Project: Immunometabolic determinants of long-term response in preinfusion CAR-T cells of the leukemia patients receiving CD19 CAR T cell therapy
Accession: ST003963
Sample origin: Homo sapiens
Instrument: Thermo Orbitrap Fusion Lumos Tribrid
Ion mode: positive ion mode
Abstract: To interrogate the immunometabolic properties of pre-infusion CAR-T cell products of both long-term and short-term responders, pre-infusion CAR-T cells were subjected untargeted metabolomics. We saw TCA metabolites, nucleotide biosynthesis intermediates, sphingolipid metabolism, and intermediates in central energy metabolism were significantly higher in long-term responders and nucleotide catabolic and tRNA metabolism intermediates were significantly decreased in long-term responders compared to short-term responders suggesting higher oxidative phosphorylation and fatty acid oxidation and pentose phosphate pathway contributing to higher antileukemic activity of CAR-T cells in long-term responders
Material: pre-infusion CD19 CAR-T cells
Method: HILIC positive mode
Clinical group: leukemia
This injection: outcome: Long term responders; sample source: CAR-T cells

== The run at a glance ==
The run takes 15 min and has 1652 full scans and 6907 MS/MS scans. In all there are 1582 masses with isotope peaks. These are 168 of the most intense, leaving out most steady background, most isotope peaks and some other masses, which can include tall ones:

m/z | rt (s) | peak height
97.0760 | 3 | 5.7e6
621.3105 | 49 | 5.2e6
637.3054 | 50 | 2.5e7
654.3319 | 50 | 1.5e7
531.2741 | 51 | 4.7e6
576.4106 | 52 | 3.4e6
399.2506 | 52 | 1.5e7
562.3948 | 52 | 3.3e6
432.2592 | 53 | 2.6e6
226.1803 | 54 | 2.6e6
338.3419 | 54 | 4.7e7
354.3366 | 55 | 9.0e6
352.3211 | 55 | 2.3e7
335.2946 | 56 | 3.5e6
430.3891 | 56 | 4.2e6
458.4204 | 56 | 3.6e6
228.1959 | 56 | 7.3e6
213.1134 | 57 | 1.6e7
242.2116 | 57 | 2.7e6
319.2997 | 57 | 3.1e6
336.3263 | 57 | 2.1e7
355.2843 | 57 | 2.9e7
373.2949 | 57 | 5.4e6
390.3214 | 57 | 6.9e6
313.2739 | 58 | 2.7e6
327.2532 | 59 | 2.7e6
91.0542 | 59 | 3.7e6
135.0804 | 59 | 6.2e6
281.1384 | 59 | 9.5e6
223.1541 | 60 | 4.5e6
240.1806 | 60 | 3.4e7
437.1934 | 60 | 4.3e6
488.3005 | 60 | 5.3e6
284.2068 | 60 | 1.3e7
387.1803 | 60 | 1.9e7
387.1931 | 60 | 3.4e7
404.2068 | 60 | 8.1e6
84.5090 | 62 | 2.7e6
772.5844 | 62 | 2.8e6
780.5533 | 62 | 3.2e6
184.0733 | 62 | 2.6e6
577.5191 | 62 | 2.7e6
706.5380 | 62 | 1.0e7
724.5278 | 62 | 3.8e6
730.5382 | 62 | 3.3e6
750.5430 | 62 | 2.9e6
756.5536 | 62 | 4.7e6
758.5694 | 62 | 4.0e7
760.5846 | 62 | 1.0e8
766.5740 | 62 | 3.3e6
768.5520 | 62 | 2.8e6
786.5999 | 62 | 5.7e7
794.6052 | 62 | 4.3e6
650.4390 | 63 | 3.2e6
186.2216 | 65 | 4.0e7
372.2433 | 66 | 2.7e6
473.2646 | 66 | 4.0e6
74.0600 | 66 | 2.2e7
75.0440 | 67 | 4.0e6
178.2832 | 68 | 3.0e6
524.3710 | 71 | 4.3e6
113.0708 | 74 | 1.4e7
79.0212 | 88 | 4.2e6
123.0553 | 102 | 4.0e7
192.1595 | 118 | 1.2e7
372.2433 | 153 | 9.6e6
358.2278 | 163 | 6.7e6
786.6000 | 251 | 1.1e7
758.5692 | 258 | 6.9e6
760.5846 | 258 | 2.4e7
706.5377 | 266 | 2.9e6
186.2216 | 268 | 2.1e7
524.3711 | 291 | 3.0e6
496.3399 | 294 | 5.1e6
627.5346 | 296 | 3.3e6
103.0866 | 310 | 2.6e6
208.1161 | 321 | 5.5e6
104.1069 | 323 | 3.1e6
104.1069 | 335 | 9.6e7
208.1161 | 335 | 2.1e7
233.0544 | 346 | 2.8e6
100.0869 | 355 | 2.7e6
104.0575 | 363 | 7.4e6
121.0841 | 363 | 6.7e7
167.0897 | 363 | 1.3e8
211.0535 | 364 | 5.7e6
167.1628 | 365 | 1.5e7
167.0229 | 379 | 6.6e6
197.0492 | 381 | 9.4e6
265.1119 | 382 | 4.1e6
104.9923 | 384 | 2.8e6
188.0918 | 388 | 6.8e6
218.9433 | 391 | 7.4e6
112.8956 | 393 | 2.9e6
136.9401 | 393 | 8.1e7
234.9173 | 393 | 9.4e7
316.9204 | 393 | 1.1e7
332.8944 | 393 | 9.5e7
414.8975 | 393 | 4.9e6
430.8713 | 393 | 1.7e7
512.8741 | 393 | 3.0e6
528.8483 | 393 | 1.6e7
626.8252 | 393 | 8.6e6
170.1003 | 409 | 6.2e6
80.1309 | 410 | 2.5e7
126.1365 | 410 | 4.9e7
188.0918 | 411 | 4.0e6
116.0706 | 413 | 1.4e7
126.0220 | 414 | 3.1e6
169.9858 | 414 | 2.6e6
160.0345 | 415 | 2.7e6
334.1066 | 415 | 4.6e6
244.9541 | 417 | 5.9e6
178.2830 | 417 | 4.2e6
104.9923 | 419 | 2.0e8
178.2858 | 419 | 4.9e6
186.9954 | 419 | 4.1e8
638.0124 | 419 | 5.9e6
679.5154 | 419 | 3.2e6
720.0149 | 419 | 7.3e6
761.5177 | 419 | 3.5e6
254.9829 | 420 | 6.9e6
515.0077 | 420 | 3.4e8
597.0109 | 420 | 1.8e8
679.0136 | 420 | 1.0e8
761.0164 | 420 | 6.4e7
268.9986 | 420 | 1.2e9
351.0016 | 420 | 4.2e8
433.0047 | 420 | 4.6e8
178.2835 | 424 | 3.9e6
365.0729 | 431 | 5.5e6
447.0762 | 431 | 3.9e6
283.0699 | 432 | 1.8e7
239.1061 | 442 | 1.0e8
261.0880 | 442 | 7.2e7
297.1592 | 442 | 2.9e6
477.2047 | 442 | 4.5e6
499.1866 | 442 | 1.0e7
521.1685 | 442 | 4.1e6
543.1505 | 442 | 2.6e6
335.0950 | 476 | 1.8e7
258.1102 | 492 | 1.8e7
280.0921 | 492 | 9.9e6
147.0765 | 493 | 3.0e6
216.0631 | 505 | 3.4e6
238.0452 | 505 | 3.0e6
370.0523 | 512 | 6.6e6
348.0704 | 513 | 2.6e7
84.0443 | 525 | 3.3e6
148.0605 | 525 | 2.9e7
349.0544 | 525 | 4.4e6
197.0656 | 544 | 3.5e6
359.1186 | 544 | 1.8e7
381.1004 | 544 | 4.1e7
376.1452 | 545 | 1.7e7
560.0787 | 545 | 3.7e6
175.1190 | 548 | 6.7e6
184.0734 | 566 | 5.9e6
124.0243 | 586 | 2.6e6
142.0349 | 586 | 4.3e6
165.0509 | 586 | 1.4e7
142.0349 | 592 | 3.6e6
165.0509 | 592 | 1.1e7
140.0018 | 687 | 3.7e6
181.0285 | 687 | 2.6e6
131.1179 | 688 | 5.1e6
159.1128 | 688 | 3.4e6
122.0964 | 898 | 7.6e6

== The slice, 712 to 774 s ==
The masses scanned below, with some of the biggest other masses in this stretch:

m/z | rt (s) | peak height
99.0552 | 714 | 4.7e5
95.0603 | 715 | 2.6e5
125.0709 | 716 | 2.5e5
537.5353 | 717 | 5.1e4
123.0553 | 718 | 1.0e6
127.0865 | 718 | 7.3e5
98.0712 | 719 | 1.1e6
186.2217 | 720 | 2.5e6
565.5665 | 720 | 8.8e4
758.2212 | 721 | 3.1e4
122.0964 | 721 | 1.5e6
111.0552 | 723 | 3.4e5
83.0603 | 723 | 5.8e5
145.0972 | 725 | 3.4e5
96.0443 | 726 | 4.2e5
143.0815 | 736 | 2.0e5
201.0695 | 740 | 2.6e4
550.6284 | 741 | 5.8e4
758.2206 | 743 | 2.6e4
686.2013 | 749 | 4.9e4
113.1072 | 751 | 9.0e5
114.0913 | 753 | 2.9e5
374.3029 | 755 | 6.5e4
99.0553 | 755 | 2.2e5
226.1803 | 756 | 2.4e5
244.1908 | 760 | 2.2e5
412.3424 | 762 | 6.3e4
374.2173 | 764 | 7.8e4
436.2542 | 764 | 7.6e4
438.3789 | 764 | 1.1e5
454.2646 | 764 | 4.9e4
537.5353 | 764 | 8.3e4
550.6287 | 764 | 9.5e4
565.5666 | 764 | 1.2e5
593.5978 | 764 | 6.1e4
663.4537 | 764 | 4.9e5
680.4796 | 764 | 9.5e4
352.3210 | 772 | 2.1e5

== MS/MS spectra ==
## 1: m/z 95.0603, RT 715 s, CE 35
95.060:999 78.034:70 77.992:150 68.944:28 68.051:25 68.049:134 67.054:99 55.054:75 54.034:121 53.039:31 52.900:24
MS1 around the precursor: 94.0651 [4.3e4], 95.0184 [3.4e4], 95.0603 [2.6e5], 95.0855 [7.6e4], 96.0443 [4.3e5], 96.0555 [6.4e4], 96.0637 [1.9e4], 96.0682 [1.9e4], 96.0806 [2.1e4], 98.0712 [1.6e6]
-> The ion is C5H7N2+. Confidence 1.00.
Fragment ions:
  53.039: C4H5+ (CH2N2 lost)
  54.034: C3H4N+ (C2H3N lost)
  55.054: C4H7+ (CN2 lost)
  68.049: C4H6N+ (HCN lost)
  78.034: C5H4N+ (NH3 lost)
  95.060: precursor

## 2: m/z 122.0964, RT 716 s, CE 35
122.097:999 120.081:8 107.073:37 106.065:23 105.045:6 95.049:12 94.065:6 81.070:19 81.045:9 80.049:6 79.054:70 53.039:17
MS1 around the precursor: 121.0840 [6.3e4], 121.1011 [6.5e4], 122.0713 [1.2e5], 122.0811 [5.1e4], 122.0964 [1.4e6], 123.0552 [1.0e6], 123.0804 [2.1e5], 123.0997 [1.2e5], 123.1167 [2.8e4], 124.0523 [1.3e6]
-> Likely formula C8H11N ([M+H]+, ion C8H12N+). Confidence 0.98. Class: Pyridines and derivatives.
Fragment ions:
  53.039: C4H5+ (C4H7N lost)
  79.054: C6H7+ (C2H5N lost)
  80.049: C5H6N+ (C3H6 lost)
  81.070: C6H9+ (C2H3N lost)
  94.065: C6H8N+ (C2H4 lost)
  106.065: C7H8N+ (CH4 lost)
  107.073: C7H9N+•
  122.097: precursor
Structure candidates for C8H11N [M+H]+, most likely first:
  2,4,6-Trimethylpyridine, Cc1cc(C)nc(C)c1: 0.41
  2,3,6-trimethylpyridine, Cc1ccc(C)c(C)n1: 0.06
  other: 0.53

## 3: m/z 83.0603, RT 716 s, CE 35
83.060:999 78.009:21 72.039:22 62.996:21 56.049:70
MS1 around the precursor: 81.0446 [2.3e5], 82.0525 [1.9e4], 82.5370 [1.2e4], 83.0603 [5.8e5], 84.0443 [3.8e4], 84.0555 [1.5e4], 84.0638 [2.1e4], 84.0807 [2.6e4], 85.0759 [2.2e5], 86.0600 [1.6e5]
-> Likely formula C4H6N2 ([M+H]+, ion C4H7N2+). Confidence 0.98.
Fragment ions:
  56.049: C3H6N+ (HCN lost)
  83.060: precursor
Structure candidates for C4H6N2 [M+H]+, most likely first:
  Fomepizole, Cc1cn[nH]c1: 0.24
  1-Methylimidazole, Cn1ccnc1: 0.09
  N-methylpyrazole, Cn1cccn1: 0.04
  other: 0.63

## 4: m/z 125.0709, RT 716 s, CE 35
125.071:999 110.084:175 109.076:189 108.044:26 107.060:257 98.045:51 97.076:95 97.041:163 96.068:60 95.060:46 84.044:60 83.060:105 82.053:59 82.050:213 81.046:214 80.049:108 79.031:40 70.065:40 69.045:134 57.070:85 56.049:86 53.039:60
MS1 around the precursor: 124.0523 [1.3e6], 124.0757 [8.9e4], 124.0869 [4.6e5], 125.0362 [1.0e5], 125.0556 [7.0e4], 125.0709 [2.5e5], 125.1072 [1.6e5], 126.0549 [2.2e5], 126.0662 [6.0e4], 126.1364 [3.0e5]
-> Likely formula C6H8N2O ([M+H]+, ion C6H9N2O+). Confidence 0.93.
Fragment ions:
  53.039: C4H5+ (C2H4N2O lost)
  56.049: C3H6N+ (C3H3NO lost)
  57.070: C4H9+ (C2N2O lost)
  69.045: C3H5N2+ (C3H4O lost)
  70.065: C4H8N+ (C2HNO lost)
  80.049: C5H6N+ (CH3NO lost)
  83.060: C4H7N2+ (C2H2O lost)
  84.044: C4H6NO+ (C2H3N lost)
  95.060: C5H7N2+ (CH2O lost)
  97.076: C5H9N2+ (CO lost)
  107.060: C6H7N2+ (H2O lost)
  108.044: C6H6NO+ (NH3 lost)
  125.071: precursor
Structure candidates for C6H8N2O [M+H]+, most likely first:
  2,4-diaminophenol, Nc1ccc(O)c(N)c1: 0.15
  other: 0.85

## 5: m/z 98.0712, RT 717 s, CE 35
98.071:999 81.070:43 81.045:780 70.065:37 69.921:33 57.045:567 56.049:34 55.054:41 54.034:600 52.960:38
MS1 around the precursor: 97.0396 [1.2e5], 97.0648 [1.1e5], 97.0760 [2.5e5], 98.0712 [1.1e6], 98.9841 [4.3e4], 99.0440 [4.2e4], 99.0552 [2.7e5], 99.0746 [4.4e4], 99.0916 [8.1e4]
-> The ion is C4H8N3+. Confidence 1.00.
Fragment ions:
  54.034: C3H4N+ (CH4N2 lost)
  56.049: C3H6N+ (CH2N2 lost)
  57.045: C2H5N2+ (C2H3N lost)
  81.045: C4H5N2+ (NH3 lost)
  98.071: precursor

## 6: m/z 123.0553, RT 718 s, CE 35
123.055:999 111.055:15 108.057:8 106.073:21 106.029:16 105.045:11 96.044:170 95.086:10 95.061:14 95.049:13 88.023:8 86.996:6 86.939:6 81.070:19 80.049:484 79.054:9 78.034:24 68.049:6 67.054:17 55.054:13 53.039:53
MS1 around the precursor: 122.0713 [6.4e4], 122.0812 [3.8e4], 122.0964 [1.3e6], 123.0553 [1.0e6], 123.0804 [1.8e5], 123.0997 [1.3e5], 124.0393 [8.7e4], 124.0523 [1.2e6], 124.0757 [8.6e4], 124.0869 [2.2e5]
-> [M+H]+ of Nicotinamide (C6H6N2O); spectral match. NC(=O)c1cccnc1 Ambiguous: Isonicotinamide (NC(=O)c1ccncc1) fits too. Belongs to Pyridines and derivatives.
Fragment ions:
  53.039: C4H5+ (C2H2N2O lost)
  68.049: C4H6N+ (C2HNO lost)
  78.034: C5H4N+ (CH3NO lost)
  80.049: C5H6N+ (HNCO lost)
  96.044: C5H6NO+ (HCN lost)
  105.045: C6H5N2+ (H2O lost)
  106.029: C6H4NO+ (NH3 lost)
  123.055: precursor

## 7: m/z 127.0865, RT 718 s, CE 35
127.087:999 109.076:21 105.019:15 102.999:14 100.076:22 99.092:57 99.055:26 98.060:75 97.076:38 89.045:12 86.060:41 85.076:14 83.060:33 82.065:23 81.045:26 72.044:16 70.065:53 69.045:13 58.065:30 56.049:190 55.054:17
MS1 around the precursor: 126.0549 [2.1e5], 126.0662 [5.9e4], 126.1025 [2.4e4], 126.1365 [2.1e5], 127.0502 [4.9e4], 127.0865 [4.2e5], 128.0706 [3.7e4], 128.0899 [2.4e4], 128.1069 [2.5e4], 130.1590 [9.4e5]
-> The ion is C6H11N2O+. May be an in-source fragment. Confidence 1.00.
Fragment ions:
  55.054: C4H7+ (C2H4N2O lost)
  56.049: C3H6N+ (C3H5NO lost)
  58.065: C3H8N+ (C3H3NO lost)
  69.045: C3H5N2+ (C3H6O lost)
  70.065: C4H8N+ (C2H3NO lost)
  72.044: C3H6NO+ (C3H5N lost)
  81.045: C4H5N2+ (C2H6O lost)
  82.065: C5H8N+ (CH3NO lost)
  83.060: C4H7N2+ (C2H4O lost)
  85.076: C4H9N2+ (C2H2O lost)
  86.060: C4H8NO+ (C2H3N lost)
  97.076: C5H9N2+ (CH2O lost)
  98.060: C5H8NO+ (CH3N lost)
  99.055: C4H7N2O+ (C2H4 lost)
  99.092: C5H11N2+ (CO lost)
  100.076: C5H10NO+ (HCN lost)
  109.076: C6H9N2+ (H2O lost)
  127.087: precursor

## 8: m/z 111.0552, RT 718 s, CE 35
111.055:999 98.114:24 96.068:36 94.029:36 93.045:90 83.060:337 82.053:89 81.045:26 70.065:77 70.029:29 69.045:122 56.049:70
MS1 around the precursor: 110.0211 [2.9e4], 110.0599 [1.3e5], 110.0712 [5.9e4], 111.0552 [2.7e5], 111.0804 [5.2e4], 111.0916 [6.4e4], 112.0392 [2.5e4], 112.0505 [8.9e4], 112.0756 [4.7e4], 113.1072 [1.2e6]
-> Likely formula C5H6N2O ([M+H]+, ion C5H7N2O+). Confidence 0.97.
Fragment ions:
  56.049: C3H6N+ (C2HNO lost)
  69.045: C3H5N2+ (C2H2O lost)
  70.029: C3H4NO+ (C2H3N lost)
  81.045: C4H5N2+ (CH2O lost)
  83.060: C4H7N2+ (CO lost)
  93.045: C5H5N2+ (H2O lost)
  94.029: C5H4NO+ (NH3 lost)
  111.055: precursor
Structure candidates for C5H6N2O [M+H]+, most likely first:
  1-(1H-imidazol-5-yl)ethanone, CC(=O)c1cnc[nH]1: 0.06
  4-methylpyrimidin-2-ol, Cc1ccnc(=O)[nH]1: 0.04
  4-amino-1H-pyridin-2-one, Nc1cc[nH]c(=O)c1: 0.03
  1,2-diazabicyclo[3.2.0]hept-3-en-6-one, O=C1CN2NC=CC12: 0.03
  other: 0.84

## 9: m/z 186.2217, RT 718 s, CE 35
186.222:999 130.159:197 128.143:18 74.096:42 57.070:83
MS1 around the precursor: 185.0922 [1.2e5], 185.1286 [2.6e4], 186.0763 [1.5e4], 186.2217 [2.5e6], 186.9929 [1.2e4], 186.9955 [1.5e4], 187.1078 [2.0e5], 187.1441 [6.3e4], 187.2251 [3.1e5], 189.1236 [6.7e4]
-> The ion is C12H28N+. Confidence 1.00. Class: Organonitrogen compounds.
Fragment ions:
  57.070: C4H9+ (C8H19N lost)
  74.096: C4H12N+ (C8H16 lost)
  128.143: C8H18N+ (C4H10 lost)
  130.159: C8H20N+ (C4H8 lost)
  186.222: precursor

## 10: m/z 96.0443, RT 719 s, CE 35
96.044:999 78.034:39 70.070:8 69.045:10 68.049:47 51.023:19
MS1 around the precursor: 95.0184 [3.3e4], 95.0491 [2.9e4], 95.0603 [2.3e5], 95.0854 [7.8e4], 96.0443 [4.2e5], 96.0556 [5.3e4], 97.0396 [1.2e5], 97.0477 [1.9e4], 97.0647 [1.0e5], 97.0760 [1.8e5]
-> The ion is C5H6NO+. May be an in-source fragment. Confidence 1.00.
Fragment ions:
  51.023: C4H3+ (CH3NO lost)
  68.049: C4H6N+ (CO lost)
  78.034: C5H4N+ (H2O lost)
  96.044: precursor

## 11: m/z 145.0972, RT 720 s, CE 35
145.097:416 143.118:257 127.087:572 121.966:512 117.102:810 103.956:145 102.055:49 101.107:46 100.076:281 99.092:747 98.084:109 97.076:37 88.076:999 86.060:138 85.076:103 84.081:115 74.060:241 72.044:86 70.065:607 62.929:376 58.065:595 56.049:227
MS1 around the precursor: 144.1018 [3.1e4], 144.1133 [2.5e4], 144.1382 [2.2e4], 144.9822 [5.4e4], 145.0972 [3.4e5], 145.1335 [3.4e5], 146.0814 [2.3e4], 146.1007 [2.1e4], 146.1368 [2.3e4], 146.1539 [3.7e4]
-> Likely formula C6H12N2O2 ([M+H]+, ion C6H13N2O2+). Confidence 0.97. Class: Carboxylic acids and derivatives.
Fragment ions:
  56.049: C3H6N+ (C3H7NO2 lost)
  58.065: C3H8N+ (C3H5NO2 lost)
  70.065: C4H8N+ (C2H5NO2 lost)
  72.044: C3H6NO+ (C3H7NO lost)
  74.060: C3H8NO+ (C3H5NO lost)
  84.081: C5H10N+ (CH3NO2 lost)
  85.076: C4H9N2+ (C2H4O2 lost)
  86.060: C4H8NO+ (C2H5NO lost)
  88.076: C4H10NO+ (C2H3NO lost)
  99.092: C5H11N2+ (CH2O2 lost)
  100.076: C5H10NO+ (CH3NO lost)
  101.107: C5H13N2+ (CO2 lost)
  102.055: C4H8NO2+ (C2H5N lost)
  117.102: C5H13N2O+ (CO lost)
  127.087: C6H11N2O+ (H2O lost)
  145.097: precursor
Structure candidates for C6H12N2O2 [M+H]+, most likely first:
  1-(2-hydroxyethyl)piperazin-2-one, O=C1CNCCN1CCO: 0.34
  4-(2-hydroxyethyl)piperazin-2-one, O=C1CN(CCO)CCN1: 0.10
  other: 0.56

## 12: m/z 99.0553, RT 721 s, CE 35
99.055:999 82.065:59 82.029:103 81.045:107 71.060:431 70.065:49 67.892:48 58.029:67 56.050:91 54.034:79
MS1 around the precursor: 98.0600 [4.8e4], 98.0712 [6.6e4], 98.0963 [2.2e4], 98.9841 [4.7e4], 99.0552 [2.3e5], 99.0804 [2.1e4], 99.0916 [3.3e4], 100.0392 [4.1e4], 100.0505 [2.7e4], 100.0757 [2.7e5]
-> The ion is C4H7N2O+. Confidence 1.00.
Fragment ions:
  54.034: C3H4N+ (CH3NO lost)
  56.050: C3H6N+ (HNCO lost)
  58.029: C2H4NO+ (C2H3N lost)
  71.060: C3H7N2+ (CO lost)
  81.045: C4H5N2+ (H2O lost)
  82.029: C4H4NO+ (NH3 lost)
  99.055: precursor

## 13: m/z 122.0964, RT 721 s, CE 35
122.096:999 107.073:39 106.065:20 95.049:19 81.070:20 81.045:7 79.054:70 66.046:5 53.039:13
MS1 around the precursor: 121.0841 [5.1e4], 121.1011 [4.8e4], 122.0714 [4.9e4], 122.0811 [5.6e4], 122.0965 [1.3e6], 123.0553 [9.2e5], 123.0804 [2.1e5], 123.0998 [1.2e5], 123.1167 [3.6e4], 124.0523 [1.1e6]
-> Likely formula C8H11N ([M+H]+, ion C8H12N+). Confidence 0.99.
Fragment ions:
  53.039: C4H5+ (C4H7N lost)
  79.054: C6H7+ (C2H5N lost)
  81.070: C6H9+ (C2H3N lost)
  106.065: C7H8N+ (CH4 lost)
  107.073: C7H9N+•
  122.096: precursor
Structure candidates for C8H11N [M+H]+, most likely first:
  2,4,6-Trimethylpyridine, Cc1cc(C)nc(C)c1: 0.41
  2,3,6-trimethylpyridine, Cc1ccc(C)c(C)n1: 0.06
  other: 0.53

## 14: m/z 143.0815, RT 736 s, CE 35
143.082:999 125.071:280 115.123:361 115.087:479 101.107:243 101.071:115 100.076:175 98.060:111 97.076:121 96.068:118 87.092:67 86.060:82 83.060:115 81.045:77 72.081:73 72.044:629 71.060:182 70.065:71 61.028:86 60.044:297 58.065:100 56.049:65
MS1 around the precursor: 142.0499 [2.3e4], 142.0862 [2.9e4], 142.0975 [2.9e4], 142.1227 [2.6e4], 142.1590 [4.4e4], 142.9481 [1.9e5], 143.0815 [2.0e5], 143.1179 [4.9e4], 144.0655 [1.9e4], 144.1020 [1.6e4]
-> The ion is C6H11N2O2+. Confidence 0.99.
Fragment ions:
  56.049: C3H6N+ (C3H5NO2 lost)
  58.065: C3H8N+ (C3H3NO2 lost)
  60.044: C2H6NO+ (C4H5NO lost)
  61.028: C2H5O2+ (C4H6N2 lost)
  70.065: C4H8N+ (C2H3NO2 lost)
  71.060: C3H7N2+ (C3H4O2 lost)
  72.044: C3H6NO+ (C3H5NO lost)
  72.081: C4H10N+ (C2HNO2 lost)
  81.045: C4H5N2+ (C2H6O2 lost)
  83.060: C4H7N2+ (C2H4O2 lost)
  86.060: C4H8NO+ (C2H3NO lost)
  87.092: C4H11N2+ (C2O2 lost)
  97.076: C5H9N2+ (CH2O2 lost)
  98.060: C5H8NO+ (CH3NO lost)
  100.076: C5H10NO+ (HNCO lost)
  101.071: C4H9N2O+ (C2H2O lost)
  115.087: C5H11N2O+ (CO lost)
  125.071: C6H9N2O+ (H2O lost)
  143.082: precursor

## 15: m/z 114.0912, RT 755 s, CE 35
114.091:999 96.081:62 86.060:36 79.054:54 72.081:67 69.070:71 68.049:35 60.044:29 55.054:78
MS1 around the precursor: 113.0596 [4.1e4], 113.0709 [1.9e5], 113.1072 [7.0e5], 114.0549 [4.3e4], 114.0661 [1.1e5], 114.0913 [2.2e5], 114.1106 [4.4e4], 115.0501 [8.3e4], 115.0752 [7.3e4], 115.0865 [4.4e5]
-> The ion is C6H12NO+. Confidence 1.00.
Fragment ions:
  55.054: C4H7+ (C2H5NO lost)
  60.044: C2H6NO+ (C4H6 lost)
  68.049: C4H6N+ (C2H6O lost)
  69.070: C5H9+ (CH3NO lost)
  72.081: C4H10N+ (C2H2O lost)
  79.054: C6H7+ (H2O + NH3 lost)
  86.060: C4H8NO+ (C2H4 lost)
  96.081: C6H10N+ (H2O lost)
  114.091: precursor

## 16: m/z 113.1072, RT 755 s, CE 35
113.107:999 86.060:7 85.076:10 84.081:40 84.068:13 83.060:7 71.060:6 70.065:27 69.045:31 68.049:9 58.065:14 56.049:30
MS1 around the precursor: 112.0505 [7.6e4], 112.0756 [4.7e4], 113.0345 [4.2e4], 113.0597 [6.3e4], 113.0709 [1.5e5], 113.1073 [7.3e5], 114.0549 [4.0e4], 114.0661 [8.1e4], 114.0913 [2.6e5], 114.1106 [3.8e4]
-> The ion is C6H13N2+. Confidence 1.00. Class: Diazinanes.
Fragment ions:
  56.049: C3H6N+ (C3H7N lost)
  58.065: C3H8N+ (C3H5N lost)
  68.049: C4H6N+ (C2H7N lost)
  69.045: C3H5N2+ (C3H8 lost)
  70.065: C4H8N+ (C2H5N lost)
  71.060: C3H7N2+ (C3H6 lost)
  83.060: C4H7N2+ (C2H6 lost)
  84.081: C5H10N+ (CH3N lost)
  85.076: C4H9N2+ (C2H4 lost)
  113.107: precursor

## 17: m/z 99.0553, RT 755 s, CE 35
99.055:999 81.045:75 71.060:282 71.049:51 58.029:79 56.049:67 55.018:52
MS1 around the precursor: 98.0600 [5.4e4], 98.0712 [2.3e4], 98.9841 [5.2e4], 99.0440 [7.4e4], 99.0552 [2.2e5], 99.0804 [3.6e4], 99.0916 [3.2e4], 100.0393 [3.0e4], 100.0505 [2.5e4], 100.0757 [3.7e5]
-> Likely formula C4H6N2O ([M+H]+, ion C4H7N2O+). Confidence 0.96.
Fragment ions:
  55.018: C3H3O+ (CH4N2 lost)
  56.049: C3H6N+ (HNCO lost)
  58.029: C2H4NO+ (C2H3N lost)
  71.060: C3H7N2+ (CO lost)
  81.045: C4H5N2+ (H2O lost)
  99.055: precursor

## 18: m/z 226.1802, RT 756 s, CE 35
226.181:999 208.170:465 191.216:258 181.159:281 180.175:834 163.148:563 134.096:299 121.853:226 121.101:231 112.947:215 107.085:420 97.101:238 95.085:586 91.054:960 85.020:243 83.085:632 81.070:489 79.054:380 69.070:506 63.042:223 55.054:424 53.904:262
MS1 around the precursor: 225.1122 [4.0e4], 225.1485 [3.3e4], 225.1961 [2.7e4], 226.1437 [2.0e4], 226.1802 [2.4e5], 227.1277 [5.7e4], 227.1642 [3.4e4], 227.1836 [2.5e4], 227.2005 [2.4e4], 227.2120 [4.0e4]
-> The ion is C13H24NO2+. Confidence 1.00.
Fragment ions:
  55.054: C4H7+ (C9H17NO2 lost)
  69.070: C5H9+ (C8H15NO2 lost)
  79.054: C6H7+ (C7H17NO2 lost)
  81.070: C6H9+ (C7H15NO2 lost)
  83.085: C6H11+ (C7H13NO2 lost)
  91.054: C7H7+
  95.085: C7H11+ (C6H13NO2 lost)
  97.101: C7H13+ (C6H11NO2 lost)
  107.085: C8H11+ (C5H13NO2 lost)
  121.101: C9H13+ (C4H11NO2 lost)
  163.148: C12H19+ (CH5NO2 lost)
  180.175: C12H22N+ (CH2O2 lost)
  181.159: C12H21O+ (CH3NO lost)
  208.170: C13H22NO+ (H2O lost)
  226.181: precursor

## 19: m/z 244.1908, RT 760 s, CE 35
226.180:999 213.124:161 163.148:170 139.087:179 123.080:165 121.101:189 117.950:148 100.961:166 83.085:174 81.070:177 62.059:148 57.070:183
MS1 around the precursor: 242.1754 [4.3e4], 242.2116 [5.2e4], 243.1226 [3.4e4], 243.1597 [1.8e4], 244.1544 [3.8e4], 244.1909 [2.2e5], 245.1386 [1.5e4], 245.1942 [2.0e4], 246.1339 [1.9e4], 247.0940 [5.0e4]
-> Likely formula C13H25NO3 ([M+H]+, ion C13H26NO3+). Confidence 0.90.
Fragment ions:
  57.070: C4H9+ (C9H17NO3 lost)
  81.070: C6H9+ (C7H17NO3 lost)
  83.085: C6H11+ (C7H15NO3 lost)
  121.101: C9H13+
  123.080: C8H11O+
  163.148: C12H19+
  226.180: C13H24NO2+ (H2O lost)
Structure candidates for C13H25NO3 [M+H]+, most likely first:
  N-Undecanoylglycine, CCCCCCCCCCC(=O)NCC(=O)O: 0.31
  other: 0.69

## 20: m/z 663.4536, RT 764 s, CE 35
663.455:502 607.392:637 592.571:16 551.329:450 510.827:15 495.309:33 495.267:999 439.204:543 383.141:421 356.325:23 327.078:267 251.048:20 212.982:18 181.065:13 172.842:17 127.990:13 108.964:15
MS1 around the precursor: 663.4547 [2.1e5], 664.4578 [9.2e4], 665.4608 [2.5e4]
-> C42H63O4P, [M+H]+: Tris(2,4-di-tert-butylphenyl)phosphate or an isomer (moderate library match). c1c(C(C)(C)C)ccc(OP(=O)(Oc2ccc(C(C)(C)C)cc2C(C)(C)C)Oc2ccc(C(C)(C)C)cc2C(C)(C)C)c1C(C)(C)C.
Fragment ions:
  383.141: C22H24O4P+
  439.204: C26H32O4P+
  495.267: C30H40O4P+ (C12H24 lost)
  551.329: C34H48O4P+ (C8H16 lost)
  607.392: C38H56O4P+ (C4H8 lost)
  663.455: precursor

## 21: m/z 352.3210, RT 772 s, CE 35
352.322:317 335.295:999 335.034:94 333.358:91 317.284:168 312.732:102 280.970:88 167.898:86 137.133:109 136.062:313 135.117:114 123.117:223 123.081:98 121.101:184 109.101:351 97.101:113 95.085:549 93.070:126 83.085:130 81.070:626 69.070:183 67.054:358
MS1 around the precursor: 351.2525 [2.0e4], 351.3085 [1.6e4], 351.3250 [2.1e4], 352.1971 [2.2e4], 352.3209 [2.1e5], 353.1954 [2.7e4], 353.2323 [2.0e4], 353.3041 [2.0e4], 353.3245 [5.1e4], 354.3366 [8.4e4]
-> The ion is C22H42NO2+. Confidence 1.00.
Fragment ions:
  67.054: C5H7+
  69.070: C5H9+
  81.070: C6H9+
  83.085: C6H11+
  93.070: C7H9+
  95.085: C7H11+
  97.101: C7H13+
  109.101: C8H13+
  121.101: C9H13+
  123.081: C8H11O+
  123.117: C9H15+
  135.117: C10H15+
  137.133: C10H17+
  317.284: C22H37O+ (H2O + NH3 lost)
  335.295: C22H39O2+ (NH3 lost)
  352.322: precursor

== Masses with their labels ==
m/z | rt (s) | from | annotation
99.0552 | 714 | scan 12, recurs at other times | C4H7N2O+ (perhaps background, or a peak's tail)
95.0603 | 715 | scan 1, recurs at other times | C5H7N2+ (perhaps background, or a peak's tail)
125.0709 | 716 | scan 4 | probably C6H8N2O [M+H]+
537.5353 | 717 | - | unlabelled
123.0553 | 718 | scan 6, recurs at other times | putatively Nicotinamide or an isomer, C6H6N2O [M+H]+ (perhaps background, or a peak's tail)
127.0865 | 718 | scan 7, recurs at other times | C6H11N2O+ (perhaps background, or a peak's tail)
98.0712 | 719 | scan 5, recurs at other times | C4H8N3+ (perhaps background, or a peak's tail)
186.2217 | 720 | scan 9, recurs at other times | C12H28N+ (perhaps background, or a peak's tail)
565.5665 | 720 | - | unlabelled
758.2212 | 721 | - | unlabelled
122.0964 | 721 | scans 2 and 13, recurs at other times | probably C8H11N [M+H]+ (perhaps background, or a peak's tail)
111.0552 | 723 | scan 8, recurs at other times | probably C5H6N2O [M+H]+ (perhaps background, or a peak's tail)
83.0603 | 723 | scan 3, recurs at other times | probably C4H6N2 [M+H]+ (perhaps background, or a peak's tail)
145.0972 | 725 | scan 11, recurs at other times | probably C6H12N2O2 [M+H]+ (perhaps background, or a peak's tail)
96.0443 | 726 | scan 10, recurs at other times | C5H6NO+ (perhaps background, or a peak's tail)
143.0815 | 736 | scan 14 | C6H11N2O2+
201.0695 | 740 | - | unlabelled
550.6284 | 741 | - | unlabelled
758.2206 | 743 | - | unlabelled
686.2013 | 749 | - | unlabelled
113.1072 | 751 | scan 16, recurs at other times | C6H13N2+ (perhaps background, or a peak's tail)
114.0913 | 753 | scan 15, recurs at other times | C6H12NO+ (perhaps background, or a peak's tail)
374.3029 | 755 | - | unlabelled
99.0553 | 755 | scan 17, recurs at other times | probably C4H6N2O [M+H]+ (perhaps background, or a peak's tail)
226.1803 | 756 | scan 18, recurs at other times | C13H24NO2+ (perhaps background, or a peak's tail)
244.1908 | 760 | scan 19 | probably C13H25NO3 [M+H]+
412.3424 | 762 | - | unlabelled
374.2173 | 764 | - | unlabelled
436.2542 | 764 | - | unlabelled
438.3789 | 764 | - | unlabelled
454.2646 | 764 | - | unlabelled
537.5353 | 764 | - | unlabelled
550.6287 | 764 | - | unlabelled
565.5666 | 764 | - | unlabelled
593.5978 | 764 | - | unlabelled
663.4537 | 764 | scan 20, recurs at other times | tentatively Tris(2,4-di-tert-butylphenyl)phosphate or an isomer, C42H63O4P [M+H]+, usually a lab contaminant (perhaps background, or a peak's tail)
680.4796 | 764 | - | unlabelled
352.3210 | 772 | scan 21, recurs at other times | C22H42NO2+ (perhaps background, or a peak's tail)